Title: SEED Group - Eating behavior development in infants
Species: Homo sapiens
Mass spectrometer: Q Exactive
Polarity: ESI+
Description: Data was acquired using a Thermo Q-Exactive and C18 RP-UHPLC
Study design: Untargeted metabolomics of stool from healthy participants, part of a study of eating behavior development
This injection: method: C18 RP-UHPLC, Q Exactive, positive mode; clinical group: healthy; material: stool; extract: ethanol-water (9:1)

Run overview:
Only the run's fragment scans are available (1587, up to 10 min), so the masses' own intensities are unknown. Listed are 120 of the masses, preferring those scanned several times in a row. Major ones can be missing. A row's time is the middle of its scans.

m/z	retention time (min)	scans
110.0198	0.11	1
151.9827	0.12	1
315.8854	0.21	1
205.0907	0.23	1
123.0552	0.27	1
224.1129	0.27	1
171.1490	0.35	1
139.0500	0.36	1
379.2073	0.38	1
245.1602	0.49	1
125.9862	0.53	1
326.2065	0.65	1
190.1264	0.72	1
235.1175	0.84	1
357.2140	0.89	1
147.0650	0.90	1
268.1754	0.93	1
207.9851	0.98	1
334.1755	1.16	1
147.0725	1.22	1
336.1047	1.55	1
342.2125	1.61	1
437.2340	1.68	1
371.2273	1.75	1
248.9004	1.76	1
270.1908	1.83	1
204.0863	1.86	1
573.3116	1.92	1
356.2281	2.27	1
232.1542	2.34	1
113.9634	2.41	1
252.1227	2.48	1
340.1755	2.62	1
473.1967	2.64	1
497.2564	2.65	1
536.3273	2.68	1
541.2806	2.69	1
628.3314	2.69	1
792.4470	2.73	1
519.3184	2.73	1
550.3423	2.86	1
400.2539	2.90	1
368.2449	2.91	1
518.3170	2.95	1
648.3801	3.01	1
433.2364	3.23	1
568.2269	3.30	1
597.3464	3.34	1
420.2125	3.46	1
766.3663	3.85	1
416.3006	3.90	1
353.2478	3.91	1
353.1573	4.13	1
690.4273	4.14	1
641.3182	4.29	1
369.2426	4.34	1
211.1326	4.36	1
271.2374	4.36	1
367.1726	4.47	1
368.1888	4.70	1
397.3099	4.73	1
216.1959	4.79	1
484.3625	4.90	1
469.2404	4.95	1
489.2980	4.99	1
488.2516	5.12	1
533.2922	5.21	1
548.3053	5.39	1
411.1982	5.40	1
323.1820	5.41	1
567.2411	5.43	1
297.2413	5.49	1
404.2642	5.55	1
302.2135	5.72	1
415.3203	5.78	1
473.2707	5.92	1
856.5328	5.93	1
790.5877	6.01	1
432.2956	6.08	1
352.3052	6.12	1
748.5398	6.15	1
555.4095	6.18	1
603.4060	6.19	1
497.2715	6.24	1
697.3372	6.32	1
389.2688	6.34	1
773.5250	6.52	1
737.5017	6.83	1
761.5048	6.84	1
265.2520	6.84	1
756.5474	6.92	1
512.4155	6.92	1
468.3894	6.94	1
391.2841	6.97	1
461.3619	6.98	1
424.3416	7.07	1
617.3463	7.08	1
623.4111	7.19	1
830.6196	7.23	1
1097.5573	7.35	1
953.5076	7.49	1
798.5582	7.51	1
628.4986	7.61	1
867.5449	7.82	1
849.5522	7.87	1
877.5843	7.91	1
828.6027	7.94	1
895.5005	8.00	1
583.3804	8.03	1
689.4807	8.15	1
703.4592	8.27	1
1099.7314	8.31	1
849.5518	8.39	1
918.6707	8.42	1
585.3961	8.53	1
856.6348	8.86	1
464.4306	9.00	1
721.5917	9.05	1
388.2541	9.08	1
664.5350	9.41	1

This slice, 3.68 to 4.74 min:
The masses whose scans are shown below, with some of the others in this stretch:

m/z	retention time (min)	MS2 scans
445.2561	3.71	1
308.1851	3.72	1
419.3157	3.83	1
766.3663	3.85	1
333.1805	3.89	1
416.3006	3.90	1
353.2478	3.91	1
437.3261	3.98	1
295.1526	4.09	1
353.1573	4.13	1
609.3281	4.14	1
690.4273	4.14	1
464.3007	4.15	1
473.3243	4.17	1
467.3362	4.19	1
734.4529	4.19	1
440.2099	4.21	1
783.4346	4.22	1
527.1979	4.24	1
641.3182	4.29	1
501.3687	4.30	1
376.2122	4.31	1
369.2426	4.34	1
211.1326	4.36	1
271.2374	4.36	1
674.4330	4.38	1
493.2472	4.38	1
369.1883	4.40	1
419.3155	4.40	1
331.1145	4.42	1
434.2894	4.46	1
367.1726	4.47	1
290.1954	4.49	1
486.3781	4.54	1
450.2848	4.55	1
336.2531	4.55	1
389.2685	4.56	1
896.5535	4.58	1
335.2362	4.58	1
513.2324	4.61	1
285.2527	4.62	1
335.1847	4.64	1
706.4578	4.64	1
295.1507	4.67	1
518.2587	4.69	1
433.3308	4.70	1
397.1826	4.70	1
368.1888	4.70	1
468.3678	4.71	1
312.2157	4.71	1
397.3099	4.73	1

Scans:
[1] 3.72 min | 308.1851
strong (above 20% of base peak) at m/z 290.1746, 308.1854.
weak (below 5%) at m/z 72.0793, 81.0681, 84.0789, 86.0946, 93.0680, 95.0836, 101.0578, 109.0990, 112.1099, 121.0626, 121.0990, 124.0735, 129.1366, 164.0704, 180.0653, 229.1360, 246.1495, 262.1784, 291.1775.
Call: Likely formula C17H25NO4 ([M+H]+, ion C17H26NO4+). (p = 0.85).
Peak formulas, by exact mass: 164.0704: C9H10NO2+; 180.0653: C9H10NO3+; 246.1495: C15H20NO2+ (C2H6O2 lost); 290.1746: C17H24NO3+ (H2O lost); 308.1854: C17H26NO4+ precursor

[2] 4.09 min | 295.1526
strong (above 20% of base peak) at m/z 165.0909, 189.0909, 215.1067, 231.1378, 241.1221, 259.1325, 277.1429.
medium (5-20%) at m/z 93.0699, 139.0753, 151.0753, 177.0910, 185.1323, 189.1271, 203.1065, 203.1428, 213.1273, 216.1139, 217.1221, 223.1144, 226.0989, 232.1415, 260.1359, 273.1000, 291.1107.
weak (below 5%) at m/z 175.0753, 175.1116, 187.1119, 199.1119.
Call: Level 3: related to the [M+H]+ ion of Scalesin, C=C1C(=O)OC2C1CCC(=C)C1CCC(O)(CO)C12, with +CH2O (+30.0106 Da). Likely C16H22O5, observed as [M+H]+. The formula is firmer than the structure.
Peak formulas, by exact mass: 151.0753: C9H11O2+; 187.1119: C13H15O+; 189.0909: C12H13O2+; 189.1271: C13H17O+; 199.1119: C14H15O+; 203.1065: C13H15O2+ (C3H8O3 lost); 203.1428: C14H19O+ (C2H4O4 lost); 213.1273: C15H17O+; 215.1067: C14H15O2+; 217.1221: C14H17O2+ (C2H6O3 lost); 231.1378: C15H19O2+ (CH2O2 + H2O lost); 241.1221: C16H17O2+ (3 H2O lost); 259.1325: C16H19O3+ (2 H2O lost); 277.1429: C16H21O4+ (H2O lost)

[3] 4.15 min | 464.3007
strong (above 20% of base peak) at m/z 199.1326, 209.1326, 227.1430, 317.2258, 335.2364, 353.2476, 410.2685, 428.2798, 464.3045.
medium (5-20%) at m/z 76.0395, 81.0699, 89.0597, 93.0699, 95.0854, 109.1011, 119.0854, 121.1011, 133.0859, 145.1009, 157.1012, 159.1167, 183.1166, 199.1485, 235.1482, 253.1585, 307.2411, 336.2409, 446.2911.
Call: Likely formula C26H41NO6 ([M+H]+, ion C26H42NO6+). (p = 0.94). Class: Steroids and steroid derivatives.
Peak formulas, by exact mass: 76.0395: C2H6NO2+; 81.0699: C6H9+; 93.0699: C7H9+; 95.0854: C7H11+; 109.1011: C8H13+; 119.0854: C9H11+; 121.1011: C9H13+; 145.1009: C11H13+; 157.1012: C12H13+; 159.1167: C12H15+; 183.1166: C14H15+; 199.1326: C11H19O3+; 199.1485: C15H19+; 209.1326: C16H17+; 227.1430: C16H19O+; 235.1482: C18H19+; 253.1585: C18H21O+; 307.2411: C23H31+; 317.2258: C24H29+; 335.2364: C24H31O+; 353.2476: C24H33O2+; 410.2685: C26H36NO3+ (3 H2O lost); 428.2798: C26H38NO4+ (2 H2O lost); 446.2911: C26H40NO5+ (H2O lost); 464.3045: C26H42NO6+ precursor
Candidates for C26H41NO6 [M+H]+, with the chance of each: 7-oxo-glycodeoxycholate, CC(CCC(=O)NCC(=O)O)C1CCC2C3C(=O)CC4CC(O)CCC4(C)C3CC(O)C12C: 0.50; other: 0.50

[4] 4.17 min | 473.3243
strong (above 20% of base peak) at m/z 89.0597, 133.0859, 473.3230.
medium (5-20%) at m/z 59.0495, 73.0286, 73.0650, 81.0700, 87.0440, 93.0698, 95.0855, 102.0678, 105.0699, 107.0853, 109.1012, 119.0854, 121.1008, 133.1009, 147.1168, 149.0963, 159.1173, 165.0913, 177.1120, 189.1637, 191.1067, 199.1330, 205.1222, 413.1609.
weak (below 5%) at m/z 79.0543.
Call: Likely formula C27H46O5 ([M+Na]+, ion C27H46NaO5+). (p = 0.91).
Peak formulas, by exact mass: 59.0495: C3H7O+; 73.0286: C3H5O2+; 73.0650: C4H9O+; 79.0543: C6H7+; 81.0700: C6H9+; 87.0440: C4H7O2+; 93.0698: C7H9+; 95.0855: C7H11+; 105.0699: C8H9+; 107.0853: C8H11+; 109.1012: C8H13+; 119.0854: C9H11+; 121.1008: C9H13+; 147.1168: C11H15+; 149.0963: C10H13O+; 159.1173: C12H15+; 165.0913: C10H13O2+; 189.1637: C14H21+; 191.1067: C12H15O2+; 199.1330: C11H19O3+; 205.1222: C13H17O2+; 473.3230: C27H46NaO5+ precursor

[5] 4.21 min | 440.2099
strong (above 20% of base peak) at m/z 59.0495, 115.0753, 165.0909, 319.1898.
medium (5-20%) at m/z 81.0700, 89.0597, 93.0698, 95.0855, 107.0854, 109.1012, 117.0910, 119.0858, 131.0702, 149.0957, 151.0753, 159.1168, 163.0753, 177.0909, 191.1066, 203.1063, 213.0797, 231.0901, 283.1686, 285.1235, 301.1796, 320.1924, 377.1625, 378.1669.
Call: Best ion formula, uncertain: C22H34NO6S+. A better scan would help confirm this. (p = 0.87).
Peak formulas, by exact mass: 59.0495: C3H7O+; 81.0700: C6H9+; 93.0698: C7H9+; 95.0855: C7H11+; 107.0854: C8H11+; 109.1012: C8H13+; 115.0753: C6H11O2+; 117.0910: C6H13O2+; 119.0858: C9H11+; 131.0702: C6H11O3+; 149.0957: C10H13O+; 151.0753: C9H11O2+; 159.1168: C12H15+; 163.0753: C10H11O2+; 165.0909: C10H13O2+; 177.0909: C11H13O2+; 191.1066: C12H15O2+; 203.1063: C13H15O2+; 213.0797: C7H17O5S+; 283.1686: C19H23O2+; 301.1796: C19H25O3+; 319.1898: C19H27O4+

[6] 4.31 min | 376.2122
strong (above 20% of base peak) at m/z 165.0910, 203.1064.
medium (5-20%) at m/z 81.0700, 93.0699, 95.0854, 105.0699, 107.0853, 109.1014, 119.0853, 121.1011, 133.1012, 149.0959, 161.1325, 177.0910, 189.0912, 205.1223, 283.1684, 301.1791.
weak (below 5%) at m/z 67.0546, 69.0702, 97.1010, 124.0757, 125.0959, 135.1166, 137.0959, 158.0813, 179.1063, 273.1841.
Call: Ion formula C21H30NO5+; adduct and structure open. (p = 0.96).
Peak formulas, by exact mass: 67.0546: C5H7+; 81.0700: C6H9+; 93.0699: C7H9+; 95.0854: C7H11+; 97.1010: C7H13+; 105.0699: C8H9+; 107.0853: C8H11+; 109.1014: C8H13+; 119.0853: C9H11+; 121.1011: C9H13+; 124.0757: C7H10NO+; 125.0959: C8H13O+; 135.1166: C10H15+; 149.0959: C10H13O+; 161.1325: C12H17+; 165.0910: C10H13O2+; 177.0910: C11H13O2+; 179.1063: C11H15O2+; 189.0912: C12H13O2+; 203.1064: C13H15O2+; 205.1223: C13H17O2+; 273.1841: C18H25O2+; 283.1684: C19H23O2+ (C2H7NO3 lost); 301.1791: C19H25O3+ (C2H5NO2 lost)

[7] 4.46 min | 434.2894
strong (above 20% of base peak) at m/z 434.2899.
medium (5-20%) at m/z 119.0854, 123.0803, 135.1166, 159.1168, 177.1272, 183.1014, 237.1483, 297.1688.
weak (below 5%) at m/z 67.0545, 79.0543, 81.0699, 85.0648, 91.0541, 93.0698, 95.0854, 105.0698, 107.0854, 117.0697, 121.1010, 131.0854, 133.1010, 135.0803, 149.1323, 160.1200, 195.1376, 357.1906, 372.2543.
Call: Ion formula C25H40NO5+; adduct and structure open. (p = 0.99).
Peak formulas, by exact mass: 67.0545: C5H7+; 79.0543: C6H7+; 81.0699: C6H9+; 85.0648: C5H9O+; 91.0541: C7H7+; 93.0698: C7H9+; 95.0854: C7H11+; 105.0698: C8H9+; 107.0854: C8H11+; 117.0697: C9H9+; 119.0854: C9H11+; 121.1010: C9H13+; 123.0803: C8H11O+; 131.0854: C10H11+; 135.0803: C9H11O+; 135.1166: C10H15+; 149.1323: C11H17+; 159.1168: C12H15+; 177.1272: C12H17O+; 183.1014: C10H15O3+; 195.1376: C12H19O2+; 237.1483: C14H21O3+; 297.1688: C16H25O5+; 372.2543: C23H34NO3+ (C2H6O2 lost); 434.2899: C25H40NO5+ precursor

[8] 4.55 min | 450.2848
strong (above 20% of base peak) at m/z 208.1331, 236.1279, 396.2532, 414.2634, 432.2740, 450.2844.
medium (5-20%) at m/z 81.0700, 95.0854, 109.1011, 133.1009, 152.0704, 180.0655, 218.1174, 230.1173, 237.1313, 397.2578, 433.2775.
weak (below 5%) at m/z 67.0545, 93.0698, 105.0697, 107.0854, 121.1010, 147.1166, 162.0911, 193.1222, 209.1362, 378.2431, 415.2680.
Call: Ion formula C25H40NO6+; adduct and structure open. (p = 1.00).
Peak formulas, by exact mass: 67.0545: C5H7+; 81.0700: C6H9+; 93.0698: C7H9+; 95.0854: C7H11+; 107.0854: C8H11+; 109.1011: C8H13+; 147.1166: C11H15+; 152.0704: C8H10NO2+; 162.0911: C10H12NO+; 180.0655: C9H10NO3+; 208.1331: C12H18NO2+; 218.1174: C13H16NO2+; 230.1173: C14H16NO2+; 236.1279: C13H18NO3+; 396.2532: C25H34NO3+ (3 H2O lost); 414.2634: C25H36NO4+ (2 H2O lost); 432.2740: C25H38NO5+ (H2O lost); 450.2844: C25H40NO6+ precursor

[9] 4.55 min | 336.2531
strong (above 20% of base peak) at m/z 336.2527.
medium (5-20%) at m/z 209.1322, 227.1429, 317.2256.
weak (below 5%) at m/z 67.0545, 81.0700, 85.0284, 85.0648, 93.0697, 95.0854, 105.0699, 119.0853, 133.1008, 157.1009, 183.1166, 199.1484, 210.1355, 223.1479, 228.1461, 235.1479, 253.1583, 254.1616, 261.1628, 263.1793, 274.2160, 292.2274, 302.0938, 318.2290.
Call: Best ion formula, uncertain: C20H34NO3+.

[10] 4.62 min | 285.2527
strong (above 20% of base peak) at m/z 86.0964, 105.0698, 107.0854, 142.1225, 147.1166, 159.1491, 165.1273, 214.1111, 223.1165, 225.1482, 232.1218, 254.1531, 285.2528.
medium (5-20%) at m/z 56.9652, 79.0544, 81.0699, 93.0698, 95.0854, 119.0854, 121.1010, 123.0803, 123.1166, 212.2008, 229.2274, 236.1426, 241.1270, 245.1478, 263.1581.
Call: Likely formula C16H32N2O2 ([M+H]+, ion C16H33N2O2+). (p = 0.93). Class: Carboxylic acids and derivatives.
Peak formulas, by exact mass: 79.0544: C6H7+; 81.0699: C6H9+; 86.0964: C5H12N+; 93.0698: C7H9+; 95.0854: C7H11+; 105.0698: C8H9+; 107.0854: C8H11+; 119.0854: C9H11+; 121.1010: C9H13+; 123.0803: C8H11O+; 123.1166: C9H15+; 142.1225: C8H16NO+; 147.1166: C11H15+; 159.1491: C8H19N2O+; 212.2008: C13H26NO+ (C3H7NO lost); 229.2274: C13H29N2O+ (C3H4O lost); 285.2528: C16H33N2O2+ precursor
Candidates for C16H32N2O2 [M+H]+, with the chance of each: CCCCCCCC(=O)NCCCCCNC(=O)CC (in silico): 0.12; other: 0.88

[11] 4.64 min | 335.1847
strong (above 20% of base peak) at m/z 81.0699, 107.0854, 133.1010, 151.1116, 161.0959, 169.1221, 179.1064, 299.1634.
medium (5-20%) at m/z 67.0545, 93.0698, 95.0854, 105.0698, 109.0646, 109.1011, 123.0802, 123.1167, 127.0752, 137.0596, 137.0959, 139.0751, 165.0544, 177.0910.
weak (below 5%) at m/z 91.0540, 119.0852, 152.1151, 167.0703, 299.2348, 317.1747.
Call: Ion formula C19H27O5+; adduct and structure open. (p = 0.99).
Peak formulas, by exact mass: 67.0545: C5H7+; 81.0699: C6H9+; 91.0540: C7H7+; 93.0698: C7H9+; 95.0854: C7H11+; 105.0698: C8H9+; 107.0854: C8H11+; 109.0646: C7H9O+; 109.1011: C8H13+; 119.0852: C9H11+; 123.0802: C8H11O+; 123.1167: C9H15+; 127.0752: C7H11O2+; 137.0596: C8H9O2+; 137.0959: C9H13O+; 139.0751: C8H11O2+; 151.1116: C10H15O+; 161.0959: C11H13O+; 165.0544: C9H9O3+; 167.0703: C9H11O3+; 169.1221: C10H17O2+; 177.0910: C11H13O2+; 179.1064: C11H15O2+; 299.1634: C19H23O3+ (2 H2O lost); 317.1747: C19H25O4+ (H2O lost)

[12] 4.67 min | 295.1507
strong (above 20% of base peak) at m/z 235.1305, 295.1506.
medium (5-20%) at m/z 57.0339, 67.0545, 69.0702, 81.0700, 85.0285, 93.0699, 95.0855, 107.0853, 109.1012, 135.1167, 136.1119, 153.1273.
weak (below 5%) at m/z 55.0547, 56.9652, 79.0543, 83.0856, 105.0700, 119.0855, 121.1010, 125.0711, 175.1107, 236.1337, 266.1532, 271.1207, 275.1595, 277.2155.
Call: Ion formula C14H24NaO5+; adduct and structure open. This ion alone may not settle the call. (p = 0.91).
Peak formulas, by exact mass: 55.0547: C4H7+; 57.0339: C3H5O+; 67.0545: C5H7+; 69.0702: C5H9+; 79.0543: C6H7+; 81.0700: C6H9+; 83.0856: C6H11+; 85.0285: C4H5O2+; 93.0699: C7H9+; 95.0855: C7H11+; 105.0700: C8H9+; 107.0853: C8H11+; 109.1012: C8H13+; 119.0855: C9H11+; 121.1010: C9H13+; 135.1167: C10H15+; 153.1273: C10H17O+; 175.1107: C12H15O+; 235.1305: C12H20NaO3+ (C2H4O2 lost); 295.1506: C14H24NaO5+ precursor

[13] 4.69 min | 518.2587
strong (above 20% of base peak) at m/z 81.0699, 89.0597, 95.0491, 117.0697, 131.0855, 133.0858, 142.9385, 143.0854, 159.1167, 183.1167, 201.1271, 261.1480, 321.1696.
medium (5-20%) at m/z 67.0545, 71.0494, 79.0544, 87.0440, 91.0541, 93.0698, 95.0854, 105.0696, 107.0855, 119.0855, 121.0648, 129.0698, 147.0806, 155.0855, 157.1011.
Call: Likely formula C24H36O11 ([M+NH4]+, ion C24H40NO11+). (p = 0.98).
Peak formulas, by exact mass: 67.0545: C5H7+; 71.0494: C4H7O+; 79.0544: C6H7+; 81.0699: C6H9+; 87.0440: C4H7O2+; 89.0597: C4H9O2+; 91.0541: C7H7+; 93.0698: C7H9+; 95.0491: C6H7O+; 95.0854: C7H11+; 105.0696: C8H9+; 107.0855: C8H11+; 117.0697: C9H9+; 119.0855: C9H11+; 121.0648: C8H9O+; 129.0698: C10H9+; 131.0855: C10H11+; 143.0854: C11H11+; 147.0806: C10H11O+; 155.0855: C12H11+; 157.1011: C12H13+; 159.1167: C12H15+; 183.1167: C14H15+; 201.1271: C14H17O+; 261.1480: C16H21O3+; 321.1696: C18H25O5+

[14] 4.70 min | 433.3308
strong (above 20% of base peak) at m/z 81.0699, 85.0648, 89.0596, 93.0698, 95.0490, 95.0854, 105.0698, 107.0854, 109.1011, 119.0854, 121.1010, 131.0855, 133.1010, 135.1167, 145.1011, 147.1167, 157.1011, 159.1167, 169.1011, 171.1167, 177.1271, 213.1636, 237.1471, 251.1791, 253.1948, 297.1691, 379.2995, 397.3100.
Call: Ion formula C27H45O4+; adduct and structure open. (p = 0.99). Class: Steroids and steroid derivatives.
Peak formulas, by exact mass: 81.0699: C6H9+; 85.0648: C5H9O+; 93.0698: C7H9+; 95.0490: C6H7O+; 95.0854: C7H11+; 105.0698: C8H9+; 107.0854: C8H11+; 109.1011: C8H13+; 119.0854: C9H11+; 121.1010: C9H13+; 131.0855: C10H11+; 135.1167: C10H15+; 145.1011: C11H13+; 147.1167: C11H15+; 157.1011: C12H13+; 159.1167: C12H15+; 169.1011: C13H13+; 171.1167: C13H15+; 177.1271: C12H17O+; 213.1636: C16H21+; 379.2995: C27H39O+ (3 H2O lost); 397.3100: C27H41O2+ (2 H2O lost)

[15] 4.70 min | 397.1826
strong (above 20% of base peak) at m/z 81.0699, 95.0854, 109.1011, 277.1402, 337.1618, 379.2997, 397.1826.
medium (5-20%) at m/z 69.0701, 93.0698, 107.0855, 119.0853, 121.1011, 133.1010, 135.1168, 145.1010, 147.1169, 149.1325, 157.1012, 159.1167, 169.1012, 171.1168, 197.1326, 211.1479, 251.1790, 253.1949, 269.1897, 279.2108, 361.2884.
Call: Likely formula C18H30O8 ([M+Na]+, ion C18H30NaO8+). (p = 0.98).
Peak formulas, by exact mass: 69.0701: C5H9+; 81.0699: C6H9+; 93.0698: C7H9+; 95.0854: C7H11+; 107.0855: C8H11+; 109.1011: C8H13+; 119.0853: C9H11+; 121.1011: C9H13+; 135.1168: C10H15+; 145.1010: C11H13+; 147.1169: C11H15+; 149.1325: C11H17+; 157.1012: C12H13+; 159.1167: C12H15+; 169.1012: C13H13+; 171.1168: C13H15+; 197.1326: C15H17+; 211.1479: C16H19+; 277.1402: C14H22NaO4+; 337.1618: C16H26NaO6+ (C2H4O2 lost); 397.1826: C18H30NaO8+ precursor

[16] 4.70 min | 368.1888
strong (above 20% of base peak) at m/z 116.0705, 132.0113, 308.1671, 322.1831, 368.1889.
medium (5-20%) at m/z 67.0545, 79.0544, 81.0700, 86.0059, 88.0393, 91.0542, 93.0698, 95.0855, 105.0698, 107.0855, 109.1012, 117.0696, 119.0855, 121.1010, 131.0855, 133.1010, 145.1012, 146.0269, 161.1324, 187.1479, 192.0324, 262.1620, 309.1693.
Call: Likely formula C19H29NO4S ([M+H]+, ion C19H30NO4S+). (p = 0.91).
Peak formulas, by exact mass: 67.0545: C5H7+; 79.0544: C6H7+; 81.0700: C6H9+; 86.0059: C3H4NS+; 88.0393: C3H6NO2+; 91.0542: C7H7+; 93.0698: C7H9+; 95.0855: C7H11+; 105.0698: C8H9+; 107.0855: C8H11+; 109.1012: C8H13+; 116.0705: C5H10NO2+; 117.0696: C9H9+; 119.0855: C9H11+; 121.1010: C9H13+; 131.0855: C10H11+; 132.0113: C4H6NO2S+; 145.1012: C11H13+; 146.0269: C5H8NO2S+; 161.1324: C12H17+; 187.1479: C14H19+; 192.0324: C6H10NO4S+; 262.1620: C16H24NS+; 308.1671: C17H26NO2S+ (C2H4O2 lost); 322.1831: C18H28NO2S+ (CH2O2 lost); 368.1889: C19H30NO4S+ precursor

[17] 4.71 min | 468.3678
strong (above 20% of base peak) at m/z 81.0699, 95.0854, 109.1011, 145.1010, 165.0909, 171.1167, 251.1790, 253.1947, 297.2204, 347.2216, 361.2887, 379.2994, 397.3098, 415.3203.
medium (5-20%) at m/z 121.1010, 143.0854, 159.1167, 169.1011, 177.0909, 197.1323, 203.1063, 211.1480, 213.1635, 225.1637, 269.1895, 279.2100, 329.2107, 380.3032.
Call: Likely formula C27H46O5 ([M+NH4]+, ion C27H50NO5+). (p = 0.93).
Peak formulas, by exact mass: 81.0699: C6H9+; 95.0854: C7H11+; 109.1011: C8H13+; 121.1010: C9H13+; 143.0854: C11H11+; 145.1010: C11H13+; 159.1167: C12H15+; 165.0909: C10H13O2+; 169.1011: C13H13+; 171.1167: C13H15+; 177.0909: C11H13O2+; 197.1323: C15H17+; 203.1063: C13H15O2+; 211.1480: C16H19+; 213.1635: C16H21+; 225.1637: C17H21+; 251.1790: C19H23+; 253.1947: C19H25+; 379.2994: C27H39O+; 397.3098: C27H41O2+; 415.3203: C27H43O3+ (2 H2O + NH3 lost)

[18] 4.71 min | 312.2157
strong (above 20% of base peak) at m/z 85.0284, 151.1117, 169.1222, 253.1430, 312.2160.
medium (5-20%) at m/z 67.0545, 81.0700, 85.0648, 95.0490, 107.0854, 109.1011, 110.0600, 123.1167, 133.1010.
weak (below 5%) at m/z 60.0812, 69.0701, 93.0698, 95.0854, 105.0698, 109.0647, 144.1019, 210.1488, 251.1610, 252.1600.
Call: Lipid: CAR 10:2 (C17H29NO4, [M+H]+).
Peak formulas, by exact mass: 60.0812: C3H10N+; 67.0545: C5H7+; 81.0700: C6H9+; 85.0284: C4H5O2+; 85.0648: C5H9O+; 93.0698: C7H9+; 95.0490: C6H7O+; 107.0854: C8H11+; 109.1011: C8H13+; 110.0600: C6H8NO+; 123.1167: C9H15+; 151.1117: C10H15O+; 169.1222: C10H17O2+; 253.1430: C14H21O4+ (C3H9N lost); 312.2160: C17H30NO4+ precursor

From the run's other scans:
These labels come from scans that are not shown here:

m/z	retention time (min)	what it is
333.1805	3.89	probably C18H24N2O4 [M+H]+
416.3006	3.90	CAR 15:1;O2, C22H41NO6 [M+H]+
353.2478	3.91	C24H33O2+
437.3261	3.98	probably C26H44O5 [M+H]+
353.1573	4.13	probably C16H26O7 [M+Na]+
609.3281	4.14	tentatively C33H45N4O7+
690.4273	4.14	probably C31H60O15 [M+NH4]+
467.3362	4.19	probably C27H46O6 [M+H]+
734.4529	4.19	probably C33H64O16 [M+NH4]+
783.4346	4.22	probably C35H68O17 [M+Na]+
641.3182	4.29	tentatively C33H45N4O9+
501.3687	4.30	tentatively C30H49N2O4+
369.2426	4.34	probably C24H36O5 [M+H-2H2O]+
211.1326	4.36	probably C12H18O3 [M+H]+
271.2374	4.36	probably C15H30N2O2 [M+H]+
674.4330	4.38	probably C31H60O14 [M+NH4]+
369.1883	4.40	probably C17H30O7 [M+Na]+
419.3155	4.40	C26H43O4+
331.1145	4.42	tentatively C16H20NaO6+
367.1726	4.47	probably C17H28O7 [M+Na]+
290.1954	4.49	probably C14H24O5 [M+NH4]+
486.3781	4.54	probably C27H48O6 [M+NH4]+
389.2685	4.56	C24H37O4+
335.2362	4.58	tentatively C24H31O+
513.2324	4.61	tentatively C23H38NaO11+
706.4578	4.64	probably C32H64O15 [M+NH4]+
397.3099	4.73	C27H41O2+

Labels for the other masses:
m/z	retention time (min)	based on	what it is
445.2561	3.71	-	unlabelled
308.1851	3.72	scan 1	probably C17H25NO4 [M+H]+
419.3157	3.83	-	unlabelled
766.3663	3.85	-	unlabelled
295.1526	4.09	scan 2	probably C16H22O5 [M+H]+
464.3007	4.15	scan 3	probably C26H41NO6 [M+H]+
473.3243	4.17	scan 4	probably C27H46O5 [M+Na]+
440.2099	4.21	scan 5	tentatively C22H34NO6S+
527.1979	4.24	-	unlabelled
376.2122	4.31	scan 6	C21H30NO5+
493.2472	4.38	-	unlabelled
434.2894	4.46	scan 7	C25H40NO5+
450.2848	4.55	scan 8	C25H40NO6+
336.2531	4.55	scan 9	tentatively C20H34NO3+
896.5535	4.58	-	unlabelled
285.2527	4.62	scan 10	probably C16H32N2O2 [M+H]+
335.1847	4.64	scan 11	C19H27O5+
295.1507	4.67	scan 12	probably C14H24NaO5+
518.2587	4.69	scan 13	probably C24H36O11 [M+NH4]+
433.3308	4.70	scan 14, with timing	probably [M+H-H2O]+ of the molecule that gives 468.3678 (C27H46O5)
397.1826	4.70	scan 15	probably C18H30O8 [M+Na]+
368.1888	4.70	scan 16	probably C19H29NO4S [M+H]+
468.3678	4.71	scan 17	probably C27H46O5 [M+NH4]+
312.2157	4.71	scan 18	CAR 10:2, C17H29NO4 [M+H]+

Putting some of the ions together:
- At 4.71 min, 2 masses probably come from one molecule, C27H46O5: 468.3678 [M+NH4]+ and 433.3308 [M+H-H2O]+.